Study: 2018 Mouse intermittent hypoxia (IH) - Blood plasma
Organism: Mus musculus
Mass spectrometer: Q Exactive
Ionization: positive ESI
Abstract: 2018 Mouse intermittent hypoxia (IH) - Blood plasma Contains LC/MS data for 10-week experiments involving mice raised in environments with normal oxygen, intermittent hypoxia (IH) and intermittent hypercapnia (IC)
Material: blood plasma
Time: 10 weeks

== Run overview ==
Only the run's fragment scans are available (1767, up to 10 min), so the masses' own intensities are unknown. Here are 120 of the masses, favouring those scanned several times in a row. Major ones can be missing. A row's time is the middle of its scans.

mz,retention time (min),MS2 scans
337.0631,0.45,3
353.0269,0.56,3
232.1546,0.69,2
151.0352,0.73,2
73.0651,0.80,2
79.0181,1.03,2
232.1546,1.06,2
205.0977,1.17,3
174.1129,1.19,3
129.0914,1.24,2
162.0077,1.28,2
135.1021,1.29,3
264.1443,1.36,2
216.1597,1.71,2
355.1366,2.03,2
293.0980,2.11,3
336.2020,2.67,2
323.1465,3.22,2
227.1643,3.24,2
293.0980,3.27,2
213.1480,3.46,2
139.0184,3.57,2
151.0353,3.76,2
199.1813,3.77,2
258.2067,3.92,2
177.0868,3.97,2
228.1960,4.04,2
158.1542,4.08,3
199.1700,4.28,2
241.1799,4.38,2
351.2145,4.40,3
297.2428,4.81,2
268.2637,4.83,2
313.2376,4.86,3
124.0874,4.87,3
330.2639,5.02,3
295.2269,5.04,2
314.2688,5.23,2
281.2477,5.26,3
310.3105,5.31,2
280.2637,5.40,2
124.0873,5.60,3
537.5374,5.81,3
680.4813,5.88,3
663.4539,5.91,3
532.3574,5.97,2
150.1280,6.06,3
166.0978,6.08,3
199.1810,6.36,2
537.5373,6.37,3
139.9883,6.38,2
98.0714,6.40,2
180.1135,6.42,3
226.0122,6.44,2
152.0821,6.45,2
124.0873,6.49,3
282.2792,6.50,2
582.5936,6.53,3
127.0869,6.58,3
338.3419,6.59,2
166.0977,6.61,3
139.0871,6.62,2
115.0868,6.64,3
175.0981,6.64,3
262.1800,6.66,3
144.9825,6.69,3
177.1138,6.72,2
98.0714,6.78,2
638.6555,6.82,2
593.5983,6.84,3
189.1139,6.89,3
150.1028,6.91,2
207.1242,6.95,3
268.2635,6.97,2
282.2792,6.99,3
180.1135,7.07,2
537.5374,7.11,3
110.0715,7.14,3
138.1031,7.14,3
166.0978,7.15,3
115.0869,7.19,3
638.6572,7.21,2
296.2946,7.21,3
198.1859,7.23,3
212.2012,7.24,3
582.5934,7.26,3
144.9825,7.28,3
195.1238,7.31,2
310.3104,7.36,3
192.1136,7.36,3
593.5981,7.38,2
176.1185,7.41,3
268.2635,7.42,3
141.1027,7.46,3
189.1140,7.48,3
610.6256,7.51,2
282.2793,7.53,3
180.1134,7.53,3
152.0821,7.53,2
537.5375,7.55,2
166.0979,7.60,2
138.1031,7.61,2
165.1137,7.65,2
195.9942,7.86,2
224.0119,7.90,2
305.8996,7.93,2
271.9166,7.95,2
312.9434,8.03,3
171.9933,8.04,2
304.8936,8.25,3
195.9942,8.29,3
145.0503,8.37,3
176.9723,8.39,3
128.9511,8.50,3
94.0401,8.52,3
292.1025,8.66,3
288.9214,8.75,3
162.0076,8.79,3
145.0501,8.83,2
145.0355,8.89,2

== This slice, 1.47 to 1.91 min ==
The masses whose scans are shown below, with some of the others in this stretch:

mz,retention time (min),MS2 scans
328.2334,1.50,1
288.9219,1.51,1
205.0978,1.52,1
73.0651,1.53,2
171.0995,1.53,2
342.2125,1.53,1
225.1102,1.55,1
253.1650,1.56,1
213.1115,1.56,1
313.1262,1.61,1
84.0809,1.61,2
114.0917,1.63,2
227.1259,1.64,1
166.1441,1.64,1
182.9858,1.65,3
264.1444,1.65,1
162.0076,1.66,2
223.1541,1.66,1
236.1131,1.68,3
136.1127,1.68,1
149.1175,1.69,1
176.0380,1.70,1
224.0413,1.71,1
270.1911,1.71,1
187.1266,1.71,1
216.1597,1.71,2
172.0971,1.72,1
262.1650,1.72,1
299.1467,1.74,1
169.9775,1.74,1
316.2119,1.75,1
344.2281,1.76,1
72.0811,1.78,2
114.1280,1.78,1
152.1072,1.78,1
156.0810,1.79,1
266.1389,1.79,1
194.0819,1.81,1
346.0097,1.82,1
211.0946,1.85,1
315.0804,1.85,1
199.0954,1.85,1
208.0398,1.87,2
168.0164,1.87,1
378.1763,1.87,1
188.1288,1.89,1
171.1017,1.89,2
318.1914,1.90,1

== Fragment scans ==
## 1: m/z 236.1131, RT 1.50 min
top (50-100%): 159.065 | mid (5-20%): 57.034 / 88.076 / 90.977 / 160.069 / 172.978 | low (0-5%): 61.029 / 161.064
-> Likely triacetin, CC(=O)OCC(COC(C)=O)OC(C)=O (C9H14O6, [M+NH4]+).
Ranked candidates for C9H14O6 [M+NH4]+:
- 0.87 triacetin, CC(=O)OCC(COC(C)=O)OC(C)=O
- 0.13 none of these
Peak assignments:
- 159.065 C7H11O4+ loss of C2H7NO2
- 57.034 C3H5O+

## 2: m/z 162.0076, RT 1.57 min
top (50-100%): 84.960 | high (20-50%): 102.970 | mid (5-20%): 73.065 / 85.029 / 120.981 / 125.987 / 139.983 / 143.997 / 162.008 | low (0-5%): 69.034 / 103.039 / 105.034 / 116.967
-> Likely metal adduct ion.

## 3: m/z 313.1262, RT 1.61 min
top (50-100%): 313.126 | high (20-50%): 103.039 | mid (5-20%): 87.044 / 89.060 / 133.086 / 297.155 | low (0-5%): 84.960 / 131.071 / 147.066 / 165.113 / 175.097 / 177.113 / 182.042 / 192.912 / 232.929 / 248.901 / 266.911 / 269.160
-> Probably not a sample metabolite as such: magnesium adduct ion, MgC15H22O4Na+.

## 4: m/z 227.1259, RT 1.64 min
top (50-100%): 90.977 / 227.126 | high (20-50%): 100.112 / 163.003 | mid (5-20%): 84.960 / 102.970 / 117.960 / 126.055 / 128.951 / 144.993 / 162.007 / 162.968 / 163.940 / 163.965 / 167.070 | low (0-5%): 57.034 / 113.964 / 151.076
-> Unassigned.

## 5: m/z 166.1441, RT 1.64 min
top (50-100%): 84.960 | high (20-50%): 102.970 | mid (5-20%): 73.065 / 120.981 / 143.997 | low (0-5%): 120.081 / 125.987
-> C7H20NO3+; most likely C7H16O3 as [M+NH4]+. No structure assigned. Much of the strong signal is not assigned to this ion.

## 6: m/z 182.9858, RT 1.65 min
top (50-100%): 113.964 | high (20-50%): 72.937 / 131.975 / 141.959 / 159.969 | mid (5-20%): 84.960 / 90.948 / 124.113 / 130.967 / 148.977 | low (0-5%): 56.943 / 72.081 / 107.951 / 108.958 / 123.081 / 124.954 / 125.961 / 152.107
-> Likely inorganic or metal-containing ion.

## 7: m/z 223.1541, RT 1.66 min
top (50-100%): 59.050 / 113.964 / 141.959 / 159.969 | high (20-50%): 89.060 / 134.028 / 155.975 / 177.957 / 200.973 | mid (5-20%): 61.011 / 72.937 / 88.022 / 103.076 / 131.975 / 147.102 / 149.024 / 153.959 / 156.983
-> C10H23O5+; most likely C10H22O5 as [M+H]+. No structure assigned. Much of the strong signal is not assigned to this ion.

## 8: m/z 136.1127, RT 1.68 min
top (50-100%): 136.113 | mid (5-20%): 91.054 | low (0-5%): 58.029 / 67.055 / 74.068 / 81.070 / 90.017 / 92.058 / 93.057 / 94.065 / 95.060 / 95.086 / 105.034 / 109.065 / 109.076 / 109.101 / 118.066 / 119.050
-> Ion formula C9H14N+; adduct and structure open.
Peak assignments:
- 136.113 precursor
- 109.101 C8H13+ loss of HCN
- 95.086 C7H11+ loss of C2H3N
- 94.065 C6H8N+ loss of C3H6
- 93.057 C6H7N+•
- 91.054 C7H7+ loss of C2H7N
- 81.070 C6H9+ loss of C3H5N
- 67.055 C5H7+ loss of C4H7N

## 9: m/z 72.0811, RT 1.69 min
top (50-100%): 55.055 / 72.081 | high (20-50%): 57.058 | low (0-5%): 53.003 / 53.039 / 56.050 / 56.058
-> Tentative composition C4H10N+.
Peak assignments:
- 72.081 precursor
- 55.055 C4H7+ loss of NH3

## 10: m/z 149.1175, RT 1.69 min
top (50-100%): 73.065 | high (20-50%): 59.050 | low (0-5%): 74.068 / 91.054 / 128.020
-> Appears at about the same time as scan 5, and together they fit one molecule, C7H16O3, as [M+NH4]+ there and [M+H]+ here. The ion is then C7H17O3+.
Peak assignments:
- 73.065 C4H9O+ loss of C3H8O2
- 59.050 C3H7O+ loss of C4H10O2

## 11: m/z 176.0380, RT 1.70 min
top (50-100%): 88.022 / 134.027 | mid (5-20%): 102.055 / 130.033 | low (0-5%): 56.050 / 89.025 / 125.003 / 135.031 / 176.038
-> Tentative composition C6H10NO3S+. Class: Carboxylic acids and derivatives.
Peak assignments:
- 176.038 precursor
- 134.027 C4H8NO2S+ loss of C2H2O
- 130.033 C5H8NOS+ loss of CH2O2
- 102.055 C4H8NO2+ loss of C2H2OS
- 88.022 C3H6NS+ loss of C3H4O3

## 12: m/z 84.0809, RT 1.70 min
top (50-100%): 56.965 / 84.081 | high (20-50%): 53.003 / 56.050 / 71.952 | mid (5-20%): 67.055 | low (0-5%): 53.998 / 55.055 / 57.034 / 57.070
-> Ion formula C5H10N+; adduct and structure open.

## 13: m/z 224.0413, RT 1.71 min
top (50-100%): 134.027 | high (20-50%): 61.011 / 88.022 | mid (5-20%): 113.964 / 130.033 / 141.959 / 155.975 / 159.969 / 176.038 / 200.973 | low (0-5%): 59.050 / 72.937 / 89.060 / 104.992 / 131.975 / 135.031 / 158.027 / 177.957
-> C7H14NO3S2+; most likely C7H13NO3S2 as [M+H]+. No structure assigned. Class: Carboxylic acids and derivatives.
Ranked candidates for C7H13NO3S2 [M+H]+:
- 0.41 2-acetamido-3-(methylsulfanylmethylsulfanyl)propanoic acid, CSCSCC(NC(C)=O)C(=O)O
- 0.04 2-acetamido-4-(methyldisulfanyl)butanoic acid, CSSCCC(NC(C)=O)C(=O)O
- 0.55 none of these
Peak assignments:
- 176.038 C6H10NO3S+ loss of CH4S
- 134.027 C4H8NO2S+ loss of C3H6OS
- 130.033 C5H8NOS+ loss of C2H6O2S
- 113.964 C3NO2S+
- 88.022 C3H6NS+
- 61.011 C2H5S+

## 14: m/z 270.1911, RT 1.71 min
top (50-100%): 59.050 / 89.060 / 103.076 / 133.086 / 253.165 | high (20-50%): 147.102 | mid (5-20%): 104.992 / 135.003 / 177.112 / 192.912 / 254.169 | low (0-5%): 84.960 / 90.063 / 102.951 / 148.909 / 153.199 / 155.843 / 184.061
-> [M+NH4]+ of C11H24O6: 2,5,8,11,14-Pentaoxahexadecan-16-ol, COCCOCCOCCOCCOCCO. Class: Organooxygen compounds.
Ranked candidates for C11H24O6 [M+NH4]+:
- 0.92 2,5,8,11,14-Pentaoxahexadecan-16-ol, COCCOCCOCCOCCOCCO
- 0.08 none of these
Peak assignments:
- 253.165 C11H25O6+ loss of NH3
- 177.112 C8H17O4+
- 147.102 C7H15O3+ (*CCOCCOCCOC)
- 133.086 C6H13O3+
- 103.076 C5H11O2+ (*CCOCCOC)
- 89.060 C4H9O2+
- 59.050 C3H7O+

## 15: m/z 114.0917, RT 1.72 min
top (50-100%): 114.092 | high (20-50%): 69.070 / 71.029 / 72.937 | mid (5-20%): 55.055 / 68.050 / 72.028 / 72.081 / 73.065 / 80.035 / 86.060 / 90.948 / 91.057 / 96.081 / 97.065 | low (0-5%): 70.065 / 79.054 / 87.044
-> C6H12NO+; most likely C6H11NO as [M+H]+. No structure assigned.
Peak assignments:
- 114.092 precursor
- 97.065 C6H9O+ loss of NH3
- 96.081 C6H10N+ loss of H2O
- 86.060 C4H8NO+ loss of C2H4
- 79.054 C6H7+ loss of H2O + NH3
- 73.065 C4H9O+ loss of C2H3N
- 72.081 C4H10N+ loss of C2H2O
- 70.065 C4H8N+ loss of C2H4O
- 69.070 C5H9+ loss of CH3NO
- 68.050 C4H6N+ loss of C2H6O
- 55.055 C4H7+ loss of C2H5NO

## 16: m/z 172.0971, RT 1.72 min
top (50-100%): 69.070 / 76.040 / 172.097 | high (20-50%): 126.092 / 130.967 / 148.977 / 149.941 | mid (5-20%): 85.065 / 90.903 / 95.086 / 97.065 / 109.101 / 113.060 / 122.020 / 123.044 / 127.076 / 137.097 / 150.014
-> Ion formula C8H14NO3+; adduct and structure open. Class: Carboxylic acids and derivatives.
Peak assignments:
- 172.097 precursor
- 127.076 C7H11O2+ loss of CH3NO
- 126.092 C7H12NO+ loss of CH2O2
- 123.044 C7H7O2+
- 113.060 C6H9O2+ loss of C2H5NO
- 97.065 C6H9O+ loss of C2H5NO2
- 95.086 C7H11+ loss of CH3NO3
- 85.065 C5H9O+ loss of C3H5NO2
- 76.040 C2H6NO2+ loss of C6H8O
- 69.070 C5H9+

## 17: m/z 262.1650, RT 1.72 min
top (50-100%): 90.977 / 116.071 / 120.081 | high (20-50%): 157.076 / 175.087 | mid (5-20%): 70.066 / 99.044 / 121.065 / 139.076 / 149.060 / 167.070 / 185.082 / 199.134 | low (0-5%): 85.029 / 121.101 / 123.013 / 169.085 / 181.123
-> Low-mass fragments fit 157.076 C10H9N2+, 116.071 C5H10NO2+, 99.044 C5H7O2+, 70.066 C4H8N+.

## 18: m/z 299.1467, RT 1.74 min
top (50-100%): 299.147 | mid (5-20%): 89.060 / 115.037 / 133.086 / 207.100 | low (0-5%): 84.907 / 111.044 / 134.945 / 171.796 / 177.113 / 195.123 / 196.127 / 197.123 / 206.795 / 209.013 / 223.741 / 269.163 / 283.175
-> C13H24NaO6+; most likely C13H24O6 as [M+Na]+. No structure assigned. A better scan would help confirm this.
Peak assignments:
- 299.147 precursor
- 207.100 C10H16NaO3+ loss of C3H8O3
- 195.123 C8H19O5+
- 177.113 C8H17O4+
- 133.086 C6H13O3+
- 115.037 C3H8NaO3+
- 111.044 C6H7O2+
- 89.060 C4H9O2+

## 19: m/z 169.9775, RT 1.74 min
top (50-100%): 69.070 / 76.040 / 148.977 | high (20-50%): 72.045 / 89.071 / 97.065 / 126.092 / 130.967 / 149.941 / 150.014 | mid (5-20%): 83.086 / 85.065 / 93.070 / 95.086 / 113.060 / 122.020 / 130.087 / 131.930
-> Unassigned.

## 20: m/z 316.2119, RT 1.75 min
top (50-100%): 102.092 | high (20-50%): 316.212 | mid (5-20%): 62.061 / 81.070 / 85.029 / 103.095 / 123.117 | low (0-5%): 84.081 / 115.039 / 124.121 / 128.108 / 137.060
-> C16H30NO5+; most likely C16H29NO5 as [M+H]+. No structure assigned. Class: Fatty Acyls.
Ranked candidates for C16H29NO5 [M+H]+:
- 0.11 COC(=O)CCC(=O)OCCN1C(C)(C)CC(O)CC1(C)C
- 0.03 CC1(C)CC(OC(=O)CCCC(=O)O)CC(C)(C)N1CCO (in silico)
- 0.03 COC(=O)CCC(=O)OC1CC(C)(C)N(CCO)C(C)(C)C1 (in silico)
- 0.83 none of these
Peak assignments:
- 316.212 precursor
- 128.108 C7H14NO+
- 123.117 C9H15+
- 102.092 C5H12NO+
- 85.029 C4H5O2+
- 81.070 C6H9+
- 62.061 C2H8NO+

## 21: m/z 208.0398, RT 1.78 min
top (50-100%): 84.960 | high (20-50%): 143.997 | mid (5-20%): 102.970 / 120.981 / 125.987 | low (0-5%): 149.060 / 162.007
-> Probably not a sample metabolite as such: calcium adduct ion, CaC7H10N3O2+.

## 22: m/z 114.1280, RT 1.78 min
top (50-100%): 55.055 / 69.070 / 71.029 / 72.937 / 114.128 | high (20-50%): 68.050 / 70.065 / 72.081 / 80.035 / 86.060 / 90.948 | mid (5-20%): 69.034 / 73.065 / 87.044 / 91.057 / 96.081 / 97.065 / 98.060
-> C7H16N+; most likely C7H15N as [M+H]+. No structure assigned.

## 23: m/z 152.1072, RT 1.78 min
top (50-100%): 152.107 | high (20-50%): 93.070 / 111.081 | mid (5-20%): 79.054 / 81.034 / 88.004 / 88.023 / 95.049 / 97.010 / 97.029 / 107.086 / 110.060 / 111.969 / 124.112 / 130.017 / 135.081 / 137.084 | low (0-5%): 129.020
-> Ion formula C9H14NO+; adduct and structure open.
Peak assignments:
- 152.107 precursor
- 137.084 C8H11NO+•
- 135.081 C9H11O+ loss of NH3
- 124.112 C8H14N+ loss of CO
- 111.081 C7H11O+ loss of C2H3N
- 110.060 C6H8NO+ loss of C3H6
- 107.086 C8H11+ loss of CH3NO
- 95.049 C6H7O+ loss of C3H7N
- 93.070 C7H9+ loss of C2H5NO
- 81.034 C5H5O+ loss of C4H9N
- 79.054 C6H7+ loss of C3H7NO

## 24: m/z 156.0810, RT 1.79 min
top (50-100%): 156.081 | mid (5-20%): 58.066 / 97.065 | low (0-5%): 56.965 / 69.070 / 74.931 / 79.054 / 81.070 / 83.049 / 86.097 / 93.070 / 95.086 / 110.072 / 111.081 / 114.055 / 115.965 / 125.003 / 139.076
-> No confident match or formula.

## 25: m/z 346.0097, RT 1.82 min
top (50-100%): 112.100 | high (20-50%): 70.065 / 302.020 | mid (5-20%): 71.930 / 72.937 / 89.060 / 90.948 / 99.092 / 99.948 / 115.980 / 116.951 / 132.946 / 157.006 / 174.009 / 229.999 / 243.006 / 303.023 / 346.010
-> Probably not a sample metabolite as such: iron adduct ion, FeC10H14N2O8+.

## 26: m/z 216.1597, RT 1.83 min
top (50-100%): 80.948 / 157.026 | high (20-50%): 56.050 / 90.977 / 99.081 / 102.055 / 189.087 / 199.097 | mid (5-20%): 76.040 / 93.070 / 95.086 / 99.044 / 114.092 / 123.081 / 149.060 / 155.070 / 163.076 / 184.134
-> C11H22NO3+; most likely C11H21NO3 as [M+H]+. No structure assigned. Much of the strong signal is not assigned to this ion.

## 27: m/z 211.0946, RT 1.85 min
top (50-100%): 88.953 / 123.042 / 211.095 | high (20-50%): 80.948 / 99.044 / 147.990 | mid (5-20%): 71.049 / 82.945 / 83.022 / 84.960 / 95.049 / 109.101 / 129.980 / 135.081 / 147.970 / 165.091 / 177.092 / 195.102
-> Tentative composition C9H16NaO4+. This ion alone may not settle the call.

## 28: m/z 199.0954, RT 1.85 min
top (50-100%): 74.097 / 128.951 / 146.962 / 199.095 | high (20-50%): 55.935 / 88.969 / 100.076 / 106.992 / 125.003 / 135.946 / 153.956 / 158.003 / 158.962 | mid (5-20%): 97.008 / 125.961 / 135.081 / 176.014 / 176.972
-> Low-mass fragments fit 135.081 C9H11O+.

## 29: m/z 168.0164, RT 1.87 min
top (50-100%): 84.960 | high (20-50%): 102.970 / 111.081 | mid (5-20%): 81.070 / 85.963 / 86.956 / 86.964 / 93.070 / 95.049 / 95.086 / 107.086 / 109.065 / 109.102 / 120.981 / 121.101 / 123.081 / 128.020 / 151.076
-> Unknown.

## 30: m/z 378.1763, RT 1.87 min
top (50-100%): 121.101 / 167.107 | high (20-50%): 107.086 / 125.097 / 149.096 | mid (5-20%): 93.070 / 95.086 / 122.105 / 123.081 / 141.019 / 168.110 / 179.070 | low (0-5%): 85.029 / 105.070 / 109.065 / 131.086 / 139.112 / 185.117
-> C16H28NO9+; most likely C16H24O9 as [M+NH4]+. No structure assigned.
Peak assignments:
- 179.070 C10H11O3+
- 167.107 C10H15O2+
- 149.096 C10H13O+
- 141.019 C6H5O4+
- 139.112 C9H15O+
- 125.097 C8H13O+
- 123.081 C8H11O+
- 121.101 C9H13+
- 107.086 C8H11+
- 95.086 C7H11+
- 93.070 C7H9+
- 85.029 C4H5O2+

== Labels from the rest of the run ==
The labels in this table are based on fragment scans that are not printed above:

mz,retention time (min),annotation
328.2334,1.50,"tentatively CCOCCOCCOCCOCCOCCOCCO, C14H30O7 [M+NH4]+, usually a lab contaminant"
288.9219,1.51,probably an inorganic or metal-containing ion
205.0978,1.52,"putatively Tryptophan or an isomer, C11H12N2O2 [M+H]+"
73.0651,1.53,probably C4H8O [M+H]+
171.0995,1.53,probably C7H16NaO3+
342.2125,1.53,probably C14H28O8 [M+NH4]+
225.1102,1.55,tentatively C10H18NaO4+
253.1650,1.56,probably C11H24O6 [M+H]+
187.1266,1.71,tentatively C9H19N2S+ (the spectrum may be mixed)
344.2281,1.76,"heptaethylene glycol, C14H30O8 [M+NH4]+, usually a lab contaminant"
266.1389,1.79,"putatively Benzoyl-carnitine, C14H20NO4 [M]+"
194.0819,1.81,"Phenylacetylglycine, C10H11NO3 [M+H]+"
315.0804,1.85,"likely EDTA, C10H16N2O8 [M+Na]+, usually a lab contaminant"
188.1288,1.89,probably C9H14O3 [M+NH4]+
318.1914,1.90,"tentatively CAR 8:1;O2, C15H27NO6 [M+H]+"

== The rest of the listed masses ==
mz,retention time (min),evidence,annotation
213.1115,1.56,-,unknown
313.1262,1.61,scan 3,probably a magnesium adduct ion
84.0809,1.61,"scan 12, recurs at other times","probably C5H10N+ (perhaps background, or a peak's tail)"
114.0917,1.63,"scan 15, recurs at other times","probably C6H11NO [M+H]+ (perhaps background, or a peak's tail)"
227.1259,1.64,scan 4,unknown
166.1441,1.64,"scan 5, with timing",probably [M+NH4]+ of the molecule that gives 149.1175 (C7H16O3)
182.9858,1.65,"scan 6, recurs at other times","probably an inorganic or metal-containing ion (perhaps background, or a peak's tail)"
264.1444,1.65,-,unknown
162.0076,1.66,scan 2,probably a metal adduct ion
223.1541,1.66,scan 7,probably C10H22O5 [M+H]+ (the spectrum may be mixed)
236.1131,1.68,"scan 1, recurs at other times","likely triacetin, C9H14O6 [M+NH4]+ (perhaps background, or a peak's tail)"
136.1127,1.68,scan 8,C9H14N+
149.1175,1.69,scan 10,probably C7H16O3 [M+H]+
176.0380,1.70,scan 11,tentatively C6H10NO3S+
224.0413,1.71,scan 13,probably C7H13NO3S2 [M+H]+
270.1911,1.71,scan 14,"2,5,8,11,14-Pentaoxahexadecan-16-ol, C11H24O6 [M+NH4]+, usually a lab contaminant"
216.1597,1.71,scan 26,probably C11H21NO3 [M+H]+ (the spectrum may be mixed)
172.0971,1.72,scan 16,C8H14NO3+
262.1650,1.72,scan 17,unknown
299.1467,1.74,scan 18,probably C13H24O6 [M+Na]+
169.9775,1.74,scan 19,unknown
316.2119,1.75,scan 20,probably C16H29NO5 [M+H]+
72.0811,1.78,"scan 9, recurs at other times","tentatively C4H10N+ (perhaps background, or a peak's tail)"
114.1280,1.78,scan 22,probably C7H15N [M+H]+
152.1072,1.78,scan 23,C9H14NO+
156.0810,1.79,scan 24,unknown
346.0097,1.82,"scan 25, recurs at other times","probably an iron adduct ion (perhaps background, or a peak's tail)"
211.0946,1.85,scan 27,tentatively C9H16NaO4+
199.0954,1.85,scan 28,unknown
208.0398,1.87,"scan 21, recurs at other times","probably a calcium adduct ion (perhaps background, or a peak's tail)"
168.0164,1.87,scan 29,unknown
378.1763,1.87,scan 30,probably C16H24O9 [M+NH4]+
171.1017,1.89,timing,probably [M+H]+ of the molecule that gives 188.1288 (C9H14O3)

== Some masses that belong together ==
- At 1.69 min, 2 masses probably come from one molecule, C7H16O3: 149.1175 [M+H]+ and 166.1441 [M+NH4]+.
- At 1.89 min, 2 masses probably come from one molecule, C9H14O3: 188.1288 [M+NH4]+ and 171.1017 [M+H]+.